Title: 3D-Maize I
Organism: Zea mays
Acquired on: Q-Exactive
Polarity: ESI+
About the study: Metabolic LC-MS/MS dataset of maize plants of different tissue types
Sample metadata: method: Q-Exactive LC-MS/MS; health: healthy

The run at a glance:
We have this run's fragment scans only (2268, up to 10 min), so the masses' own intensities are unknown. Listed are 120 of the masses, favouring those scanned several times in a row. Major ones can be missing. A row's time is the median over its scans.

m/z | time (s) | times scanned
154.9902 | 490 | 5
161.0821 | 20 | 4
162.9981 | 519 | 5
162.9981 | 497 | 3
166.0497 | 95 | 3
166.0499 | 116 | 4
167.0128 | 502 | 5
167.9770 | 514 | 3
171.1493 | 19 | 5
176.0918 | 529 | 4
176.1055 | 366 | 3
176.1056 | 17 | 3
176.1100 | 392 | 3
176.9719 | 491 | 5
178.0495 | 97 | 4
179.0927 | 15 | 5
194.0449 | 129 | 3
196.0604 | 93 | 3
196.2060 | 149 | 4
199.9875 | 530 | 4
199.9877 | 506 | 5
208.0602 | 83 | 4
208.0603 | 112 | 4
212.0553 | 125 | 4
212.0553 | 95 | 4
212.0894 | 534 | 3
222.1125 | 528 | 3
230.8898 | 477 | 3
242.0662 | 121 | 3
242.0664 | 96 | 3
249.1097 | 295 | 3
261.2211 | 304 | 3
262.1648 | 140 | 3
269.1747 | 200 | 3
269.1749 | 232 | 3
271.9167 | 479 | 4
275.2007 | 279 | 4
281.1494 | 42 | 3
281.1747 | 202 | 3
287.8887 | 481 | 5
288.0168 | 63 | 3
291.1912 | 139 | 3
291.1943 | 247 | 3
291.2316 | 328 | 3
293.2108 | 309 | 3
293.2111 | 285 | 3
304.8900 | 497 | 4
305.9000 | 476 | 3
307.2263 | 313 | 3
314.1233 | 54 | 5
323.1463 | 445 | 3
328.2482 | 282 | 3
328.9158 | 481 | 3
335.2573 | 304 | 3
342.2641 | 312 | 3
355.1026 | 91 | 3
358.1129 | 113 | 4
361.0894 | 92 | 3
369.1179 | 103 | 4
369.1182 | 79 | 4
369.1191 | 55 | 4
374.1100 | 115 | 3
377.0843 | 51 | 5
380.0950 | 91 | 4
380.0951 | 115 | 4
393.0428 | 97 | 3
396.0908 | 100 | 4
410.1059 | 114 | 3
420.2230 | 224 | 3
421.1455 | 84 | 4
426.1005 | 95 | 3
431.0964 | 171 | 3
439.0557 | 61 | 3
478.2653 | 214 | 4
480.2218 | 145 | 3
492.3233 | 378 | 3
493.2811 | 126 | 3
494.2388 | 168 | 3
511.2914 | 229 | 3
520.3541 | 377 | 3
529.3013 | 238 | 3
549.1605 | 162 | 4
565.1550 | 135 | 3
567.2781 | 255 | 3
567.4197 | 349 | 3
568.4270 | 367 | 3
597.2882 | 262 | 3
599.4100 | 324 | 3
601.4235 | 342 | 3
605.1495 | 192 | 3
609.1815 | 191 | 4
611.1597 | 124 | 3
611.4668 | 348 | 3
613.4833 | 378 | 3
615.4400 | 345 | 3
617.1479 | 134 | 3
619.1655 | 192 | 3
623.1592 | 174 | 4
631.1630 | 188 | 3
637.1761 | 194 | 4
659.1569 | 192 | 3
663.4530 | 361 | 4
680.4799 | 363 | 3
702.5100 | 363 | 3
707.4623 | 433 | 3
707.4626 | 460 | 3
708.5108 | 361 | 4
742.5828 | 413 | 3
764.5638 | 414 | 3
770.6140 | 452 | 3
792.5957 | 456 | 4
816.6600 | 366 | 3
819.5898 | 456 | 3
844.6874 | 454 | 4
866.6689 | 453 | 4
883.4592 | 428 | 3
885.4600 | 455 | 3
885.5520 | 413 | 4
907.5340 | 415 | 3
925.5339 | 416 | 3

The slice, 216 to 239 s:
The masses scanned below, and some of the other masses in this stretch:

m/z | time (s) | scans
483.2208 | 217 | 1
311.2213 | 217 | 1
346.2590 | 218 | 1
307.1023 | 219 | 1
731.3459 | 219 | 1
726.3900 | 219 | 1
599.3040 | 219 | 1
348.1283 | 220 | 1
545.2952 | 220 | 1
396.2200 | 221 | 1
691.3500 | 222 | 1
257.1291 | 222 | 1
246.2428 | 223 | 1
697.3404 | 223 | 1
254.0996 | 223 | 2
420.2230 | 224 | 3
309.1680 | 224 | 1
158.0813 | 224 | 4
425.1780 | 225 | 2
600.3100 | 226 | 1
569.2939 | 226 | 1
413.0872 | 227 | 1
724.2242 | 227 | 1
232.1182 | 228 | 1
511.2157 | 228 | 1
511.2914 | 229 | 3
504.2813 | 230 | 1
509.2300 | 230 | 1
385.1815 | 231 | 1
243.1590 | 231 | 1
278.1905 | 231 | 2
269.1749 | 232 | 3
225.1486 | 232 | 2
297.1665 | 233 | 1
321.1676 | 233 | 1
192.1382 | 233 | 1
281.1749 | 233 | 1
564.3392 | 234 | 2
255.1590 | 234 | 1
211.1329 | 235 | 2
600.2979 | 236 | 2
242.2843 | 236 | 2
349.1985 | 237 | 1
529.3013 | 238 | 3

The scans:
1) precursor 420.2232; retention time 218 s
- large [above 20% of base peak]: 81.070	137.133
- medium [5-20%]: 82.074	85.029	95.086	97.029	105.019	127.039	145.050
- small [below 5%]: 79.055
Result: Ion C19H34NO9+, likely [M+NH4]+ of C19H30O9; structure open. Confidence 0.98.
Ranked candidates for C19H30O9 [M+NH4]+: C=CC(C)(CCC=C(C)C)OC1OC(COC(=O)CC(=O)O)C(O)C(O)C1O (0.44); CC(C)=CCCC(C)=CCOC1OC(COC(=O)CC(=O)O)C(O)C(O)C1O (0.33); none of these (0.23)
Peak assignments: 79.055 = C6H7+; 81.070 = C6H9+; 85.029 = C4H5O2+; 95.086 = C7H11+; 97.029 = C5H5O2+; 105.019 = C3H5O4+; 127.039 = C6H7O3+; 137.133 = C10H17+; 145.050 = C6H9O4+

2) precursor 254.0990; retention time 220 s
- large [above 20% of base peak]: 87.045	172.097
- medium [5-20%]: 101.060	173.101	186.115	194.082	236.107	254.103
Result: Ion C10H17NNaO5+, likely [M+Na]+ of C10H17NO5; structure open. Confidence 0.91. Likely class: Carboxylic acids and derivatives. Another ion of the same compound would help confirm this.
Peak assignments: 87.045 = C4H7O2+; 101.060 = C5H9O2+; 172.097 = C8H14NO3+ (loss of C2H3NaO2); 194.082 = C10H12NO3+; 254.103 = precursor

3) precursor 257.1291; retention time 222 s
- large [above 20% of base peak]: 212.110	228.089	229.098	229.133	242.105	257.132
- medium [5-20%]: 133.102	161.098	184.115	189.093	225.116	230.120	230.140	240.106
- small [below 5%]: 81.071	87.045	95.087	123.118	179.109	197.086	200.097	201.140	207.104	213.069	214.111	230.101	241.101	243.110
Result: Candidate ion formulas, none certain: C15H17N2O2+, score 0.92. Top candidate: [M+H]+ of C15H16N2O2. Assuming C15H17N2O2+: peaks explained: 229.133 C14H17N2O+, 229.098 C13H13N2O2+, 133.102 C10H13+, 95.087 C7H11+, 87.045 C4H7O2+, 81.071 C6H9+. Precursor loses HCN to 230.120, C2H4 to 229.098.

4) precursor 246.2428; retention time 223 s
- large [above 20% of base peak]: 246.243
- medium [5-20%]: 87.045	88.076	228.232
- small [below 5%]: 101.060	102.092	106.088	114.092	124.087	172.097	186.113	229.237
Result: The ion is C14H32NO2+. Confidence 0.97. Likely class: Fatty Acyls.
Peak assignments: 87.045 = C4H7O2+; 101.060 = C5H9O2+; 228.232 = C14H30NO+ (loss of H2O); 246.243 = precursor

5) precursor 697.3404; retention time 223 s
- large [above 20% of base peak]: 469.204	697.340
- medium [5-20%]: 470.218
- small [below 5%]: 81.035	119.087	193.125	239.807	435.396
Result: Best ion formula, uncertain: C33H54NaO14+. This scan alone may not settle the call. Confidence 0.72.
Peak assignments: 81.035 = C5H5O+; 469.204 = C21H34NaO10+; 470.218 = C23H34O10+•; 697.340 = precursor

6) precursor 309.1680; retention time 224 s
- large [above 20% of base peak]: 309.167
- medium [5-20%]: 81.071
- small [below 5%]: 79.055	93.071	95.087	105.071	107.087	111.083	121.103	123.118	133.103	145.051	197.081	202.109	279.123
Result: Low-mass fragments fit 123.118 C9H15+, 105.071 C8H9+, 95.087 C7H11+.

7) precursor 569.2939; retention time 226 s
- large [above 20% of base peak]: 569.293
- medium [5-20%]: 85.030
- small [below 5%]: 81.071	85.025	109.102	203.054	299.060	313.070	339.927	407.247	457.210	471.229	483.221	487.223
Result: Best ion formula, uncertain: C27H46NaO11+. Another ion of the same compound would help confirm this.

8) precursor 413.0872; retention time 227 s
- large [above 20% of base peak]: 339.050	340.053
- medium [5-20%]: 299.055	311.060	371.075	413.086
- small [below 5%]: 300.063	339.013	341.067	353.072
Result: Ion C21H17O9+, likely [M+H]+ of C21H16O9; structure open. Confidence 0.82.
Peak assignments: 299.055 = C16H11O6+; 339.050 = C18H11O7+ (loss of C3H6O2); 341.067 = C18H13O7+ (loss of C3H4O2); 413.086 = precursor

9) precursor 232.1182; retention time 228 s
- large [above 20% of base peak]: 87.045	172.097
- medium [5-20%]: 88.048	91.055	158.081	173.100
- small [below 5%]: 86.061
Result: Tentatively 2-[acetyl(2-acetyloxyethyl)amino]ethyl acetate, CC(=O)OCCN(CCOC(C)=O)C(C)=O (C10H17NO5, [M+H]+). Confidence 0.52. Likely class: Carboxylic acids and derivatives.
Ranked candidates for C10H17NO5 [M+H]+: 2-[acetyl(2-acetyloxyethyl)amino]ethyl acetate, CC(=O)OCCN(CCOC(C)=O)C(C)=O (0.52); none of these (0.48)
Peak assignments: 86.061 = C4H8NO+; 87.045 = C4H7O2+; 91.055 = C7H7+; 158.081 = C7H12NO3+ (loss of C3H6O2); 172.097 = C8H14NO3+ (loss of C2H4O2)

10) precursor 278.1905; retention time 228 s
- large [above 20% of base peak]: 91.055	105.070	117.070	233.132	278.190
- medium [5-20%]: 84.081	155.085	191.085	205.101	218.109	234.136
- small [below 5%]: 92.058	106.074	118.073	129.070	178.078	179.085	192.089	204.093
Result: The ion is C20H24N+. Confidence 1.00. Likely class: Dibenzocycloheptenes.
Peak assignments: 84.081 = C5H10N+; 91.055 = C7H7+; 105.070 = C8H9+; 117.070 = C9H9+; 129.070 = C10H9+; 155.085 = C12H11+; 179.085 = C14H11+ (loss of C6H13N); 191.085 = C15H11+ (loss of C5H13N); 205.101 = C16H13+ (loss of C4H11N); 218.109 = C17H14+•; 233.132 = C18H17+ (loss of C2H7N); 278.190 = precursor

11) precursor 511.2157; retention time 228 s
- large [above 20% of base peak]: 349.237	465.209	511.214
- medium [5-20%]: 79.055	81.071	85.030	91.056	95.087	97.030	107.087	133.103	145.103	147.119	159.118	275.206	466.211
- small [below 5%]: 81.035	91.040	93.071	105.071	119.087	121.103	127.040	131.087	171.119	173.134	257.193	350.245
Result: Low-mass fragments fit 127.040 C6H7O3+, 97.030 C5H5O2+, 95.087 C7H11+, 91.040 C3H7O3+.

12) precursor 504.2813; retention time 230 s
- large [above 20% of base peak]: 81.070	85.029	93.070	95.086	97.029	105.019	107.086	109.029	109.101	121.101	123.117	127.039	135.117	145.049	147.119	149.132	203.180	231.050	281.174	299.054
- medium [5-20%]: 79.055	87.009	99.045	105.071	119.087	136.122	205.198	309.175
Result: Ion C24H42NO10+, likely [M+NH4]+ of C24H38O10; structure open. Confidence 0.98.
Peak assignments: 79.055 = C6H7+; 81.070 = C6H9+; 85.029 = C4H5O2+; 93.070 = C7H9+; 95.086 = C7H11+; 97.029 = C5H5O2+; 99.045 = C5H7O2+; 105.019 = C3H5O4+; 107.086 = C8H11+; 109.029 = C6H5O2+; 109.101 = C8H13+; 123.117 = C9H15+; 127.039 = C6H7O3+; 135.117 = C10H15+; 145.049 = C6H9O4+; 149.132 = C11H17+; 203.180 = C15H23+; 231.050 = C9H11O7+; 281.174 = C16H25O4+

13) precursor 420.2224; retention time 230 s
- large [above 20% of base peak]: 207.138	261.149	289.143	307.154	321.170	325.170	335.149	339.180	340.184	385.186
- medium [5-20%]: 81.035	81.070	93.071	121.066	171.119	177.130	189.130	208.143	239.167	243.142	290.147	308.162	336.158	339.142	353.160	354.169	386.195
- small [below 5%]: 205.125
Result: Ion C19H34NO9+, likely [M+NH4]+ of C19H30O9; structure open. This scan alone may not settle the call. Confidence 0.85.
Ranked candidates for C19H30O9 [M+NH4]+: C=CC(C)(CCC=C(C)C)OC1OC(COC(=O)CC(=O)O)C(O)C(O)C1O (0.36); CC(C)=CCCC(C)=CCOC1OC(COC(=O)CC(=O)O)C(O)C(O)C1O (0.27); none of these (0.37)
Peak assignments: 81.070 = C6H9+; 93.071 = C7H9+; 121.066 = C8H9O+; 207.138 = C13H19O2+; 261.149 = C16H21O3+; 289.143 = C17H21O4+; 307.154 = C17H23O5+; 308.162 = C17H24O5+•; 321.170 = C18H25O5+; 335.149 = C18H23O6+; 336.158 = C18H24O6+•; 339.180 = C18H27O6+; 353.160 = C18H25O7+; 354.169 = C18H26O7+•; 385.186 = C19H29O8+ (loss of H2O + NH3); 386.195 = C19H30O8+•

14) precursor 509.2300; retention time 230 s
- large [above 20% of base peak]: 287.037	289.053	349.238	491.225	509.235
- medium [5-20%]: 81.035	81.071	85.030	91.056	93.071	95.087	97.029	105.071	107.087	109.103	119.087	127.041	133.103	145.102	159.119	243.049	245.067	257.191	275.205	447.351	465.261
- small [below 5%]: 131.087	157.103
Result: Low-mass fragments fit 145.102 C11H13+, 97.029 C5H5O2+.

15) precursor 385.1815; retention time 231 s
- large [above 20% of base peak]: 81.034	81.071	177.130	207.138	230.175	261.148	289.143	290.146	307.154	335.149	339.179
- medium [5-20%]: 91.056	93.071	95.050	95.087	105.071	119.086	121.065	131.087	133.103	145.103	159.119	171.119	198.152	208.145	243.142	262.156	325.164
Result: Low-mass fragments fit 119.086 C9H11+, 95.050 C6H7O+, 93.071 C7H9+, 81.071 C6H9+, 81.034 C5H5O+.

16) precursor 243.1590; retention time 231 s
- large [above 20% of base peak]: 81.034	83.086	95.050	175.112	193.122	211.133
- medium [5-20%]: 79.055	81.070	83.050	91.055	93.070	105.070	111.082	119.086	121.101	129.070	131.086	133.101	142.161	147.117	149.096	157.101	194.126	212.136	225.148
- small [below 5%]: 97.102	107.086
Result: Ion C13H23O4+, likely [M+H]+ of C13H22O4; structure open. Confidence 0.95.
Peak assignments: 79.055 = C6H7+; 81.034 = C5H5O+; 81.070 = C6H9+; 83.050 = C5H7O+; 83.086 = C6H11+; 91.055 = C7H7+; 93.070 = C7H9+; 95.050 = C6H7O+; 97.102 = C7H13+; 105.070 = C8H9+; 107.086 = C8H11+; 119.086 = C9H11+; 129.070 = C10H9+; 131.086 = C10H11+; 133.101 = C10H13+; 147.117 = C11H15+; 149.096 = C10H13O+; 157.101 = C12H13+; 175.112 = C12H15O+; 193.122 = C12H17O2+; 211.133 = C12H19O3+ (loss of CH4O); 225.148 = C13H21O3+ (loss of H2O)

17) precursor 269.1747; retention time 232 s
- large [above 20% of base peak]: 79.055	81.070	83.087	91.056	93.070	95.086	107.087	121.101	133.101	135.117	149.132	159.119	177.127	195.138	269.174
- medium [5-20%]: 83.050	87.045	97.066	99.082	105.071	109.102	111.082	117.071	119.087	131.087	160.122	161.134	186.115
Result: The ion is C15H25O4+. Confidence 1.00.
Peak assignments: 79.055 = C6H7+; 81.070 = C6H9+; 87.045 = C4H7O2+; 93.070 = C7H9+; 95.086 = C7H11+; 105.071 = C8H9+; 109.102 = C8H13+; 133.101 = C10H13+; 135.117 = C10H15+; 149.132 = C11H17+; 177.127 = C12H17O+ (loss of C3H8O3); 195.138 = C12H19O2+ (loss of C3H6O2); 269.174 = precursor

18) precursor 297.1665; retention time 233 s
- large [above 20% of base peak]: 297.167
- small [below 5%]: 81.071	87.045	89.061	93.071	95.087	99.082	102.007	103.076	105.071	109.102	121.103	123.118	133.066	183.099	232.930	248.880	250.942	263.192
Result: Best ion formula, uncertain: C14H26NaO5+. This spectrum alone may not be enough to confirm it. Confidence 0.61.
Peak assignments: 81.071 = C6H9+; 87.045 = C4H7O2+; 89.061 = C4H9O2+; 99.082 = C6H11O+; 103.076 = C5H11O2+; 109.102 = C8H13+; 123.118 = C9H15+; 133.066 = C9H9O+; 183.099 = C8H16NaO3+; 297.167 = precursor

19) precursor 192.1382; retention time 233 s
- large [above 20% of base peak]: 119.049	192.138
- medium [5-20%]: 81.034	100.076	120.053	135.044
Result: The ion is C12H18NO+. Confidence 1.00. Likely class: Benzene and substituted derivatives.
Peak assignments: 81.034 = C5H5O+; 100.076 = C5H10NO+ (loss of C7H8); 119.049 = C8H7O+ (loss of C4H11N); 192.138 = precursor

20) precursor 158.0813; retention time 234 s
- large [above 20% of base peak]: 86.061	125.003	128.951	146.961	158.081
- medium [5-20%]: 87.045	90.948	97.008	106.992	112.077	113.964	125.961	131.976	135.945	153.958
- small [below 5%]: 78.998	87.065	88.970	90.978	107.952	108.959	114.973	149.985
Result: The ion is C7H12NO3+. Another ion of the same compound would help confirm this. Much of the strong signal is not assigned to this ion.

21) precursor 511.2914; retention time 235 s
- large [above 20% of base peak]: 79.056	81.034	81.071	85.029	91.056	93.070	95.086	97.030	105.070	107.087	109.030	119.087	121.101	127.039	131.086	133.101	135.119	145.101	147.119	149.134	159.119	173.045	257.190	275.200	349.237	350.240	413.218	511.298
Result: Best ion formula, uncertain: C27H43O9+. Confidence 0.81.
Peak assignments: 81.034 = C5H5O+; 85.029 = C4H5O2+; 93.070 = C7H9+; 95.086 = C7H11+; 105.070 = C8H9+; 127.039 = C6H7O3+; 131.086 = C10H11+; 133.101 = C10H13+; 145.101 = C11H13+; 173.045 = C7H9O5+; 257.190 = C18H25O+; 275.200 = C18H27O2+; 349.237 = C21H33O4+; 413.218 = C21H33O8+ (loss of C6H10O)

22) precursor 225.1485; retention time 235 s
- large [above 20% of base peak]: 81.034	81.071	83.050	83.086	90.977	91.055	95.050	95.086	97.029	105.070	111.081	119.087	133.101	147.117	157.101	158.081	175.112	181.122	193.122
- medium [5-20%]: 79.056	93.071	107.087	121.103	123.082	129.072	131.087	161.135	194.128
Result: Appears at about the same time as scan 16, and together they fit one molecule, C13H22O4, as [M+H]+ there and [M+H-H2O]+ here. The ion is then C13H21O3+.
Ranked candidates for C13H20O3 [M+H]+: methyl 8-(furan-2-yl)octanoate, COC(=O)CCCCCCCc1ccco1 (0.35); none of these (0.65)
Peak assignments: 81.034 = C5H5O+; 81.071 = C6H9+; 83.050 = C5H7O+; 83.086 = C6H11+; 91.055 = C7H7+; 95.050 = C6H7O+; 95.086 = C7H11+; 97.029 = C5H5O2+; 105.070 = C8H9+; 111.081 = C7H11O+; 133.101 = C10H13+ (loss of C3H8O3); 147.117 = C11H15+ (loss of C2H6O3); 157.101 = C12H13+; 175.112 = C12H15O+; 181.122 = C11H17O2+ (loss of C2H4O); 193.122 = C12H17O2+ (loss of CH4O)

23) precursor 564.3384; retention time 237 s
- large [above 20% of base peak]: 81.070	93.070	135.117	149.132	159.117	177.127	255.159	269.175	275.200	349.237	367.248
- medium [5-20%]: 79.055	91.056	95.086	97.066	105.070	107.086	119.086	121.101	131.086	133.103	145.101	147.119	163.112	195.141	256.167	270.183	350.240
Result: Ion C27H50NO11+, likely [M+NH4]+ of C27H46O11; structure open. Confidence 0.91.
Peak assignments: 79.055 = C6H7+; 81.070 = C6H9+; 93.070 = C7H9+; 95.086 = C7H11+; 105.070 = C8H9+; 107.086 = C8H11+; 119.086 = C9H11+; 131.086 = C10H11+; 135.117 = C10H15+; 145.101 = C11H13+; 149.132 = C11H17+; 159.117 = C12H15+; 163.112 = C11H15O+; 177.127 = C12H17O+; 255.159 = C14H23O4+; 269.175 = C15H25O4+; 275.200 = C18H27O2+; 367.248 = C21H35O5+

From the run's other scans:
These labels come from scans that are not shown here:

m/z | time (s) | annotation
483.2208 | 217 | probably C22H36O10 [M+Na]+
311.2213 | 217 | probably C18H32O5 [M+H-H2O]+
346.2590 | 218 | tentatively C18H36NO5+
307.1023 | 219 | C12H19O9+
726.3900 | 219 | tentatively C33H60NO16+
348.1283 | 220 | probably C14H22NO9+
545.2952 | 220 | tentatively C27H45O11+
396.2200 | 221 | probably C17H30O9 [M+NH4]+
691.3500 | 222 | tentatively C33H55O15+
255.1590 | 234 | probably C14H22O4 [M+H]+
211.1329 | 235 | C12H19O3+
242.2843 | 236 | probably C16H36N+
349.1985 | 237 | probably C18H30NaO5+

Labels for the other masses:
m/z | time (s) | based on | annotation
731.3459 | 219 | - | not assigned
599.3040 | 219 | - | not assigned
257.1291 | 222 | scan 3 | not assigned
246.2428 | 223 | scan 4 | C14H32NO2+
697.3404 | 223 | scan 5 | tentatively C33H54NaO14+
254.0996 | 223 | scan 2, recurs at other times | probably C10H17NO5 [M+Na]+ (perhaps background, or a peak's tail)
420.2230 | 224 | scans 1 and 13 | probably C19H30O9 [M+NH4]+
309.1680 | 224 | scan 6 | not assigned
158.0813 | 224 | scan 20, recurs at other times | probably C7H12NO3+ (the spectrum may be mixed) (perhaps background, or a peak's tail)
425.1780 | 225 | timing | probably [M+Na]+ of the molecule that gives 420.2230 (C19H30O9)
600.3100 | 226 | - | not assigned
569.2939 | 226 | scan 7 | tentatively C27H46NaO11+
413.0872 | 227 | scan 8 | probably C21H16O9 [M+H]+
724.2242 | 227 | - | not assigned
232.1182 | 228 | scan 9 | tentatively 2-[acetyl(2-acetyloxyethyl)amino]ethyl acetate, C10H17NO5 [M+H]+, usually a lab contaminant
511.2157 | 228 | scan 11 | not assigned
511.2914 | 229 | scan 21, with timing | probably [M+H-2H2O]+ of the molecule that gives 564.3392 (C27H46O11)
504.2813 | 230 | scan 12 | probably C24H38O10 [M+NH4]+
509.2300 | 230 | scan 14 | not assigned
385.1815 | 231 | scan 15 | not assigned
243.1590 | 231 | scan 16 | probably C13H22O4 [M+H]+
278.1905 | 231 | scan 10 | C20H24N+
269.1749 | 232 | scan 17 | C15H25O4+
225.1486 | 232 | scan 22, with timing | probably [M+H-H2O]+ of the molecule that gives 243.1590 (C13H22O4)
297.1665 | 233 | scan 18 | tentatively C14H26NaO5+
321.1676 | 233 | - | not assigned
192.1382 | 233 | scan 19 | C12H18NO+
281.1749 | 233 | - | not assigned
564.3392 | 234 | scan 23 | probably C27H46O11 [M+NH4]+
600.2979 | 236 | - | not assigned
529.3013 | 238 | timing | probably [M+H-H2O]+ of the molecule that gives 564.3392 (C27H46O11)

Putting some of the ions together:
- At 224 s, 2 masses probably come from one molecule, C19H30O9: 420.2230 [M+NH4]+ and 425.1780 [M+Na]+.
- At 231 s, 2 masses probably come from one molecule, C13H22O4: 243.1590 [M+H]+ and 225.1486 [M+H-H2O]+.
- At 234 s, 3 masses probably come from one molecule, C27H46O11: 564.3392 [M+NH4]+, 529.3013 [M+H-H2O]+ and 511.2914 [M+H-2H2O]+.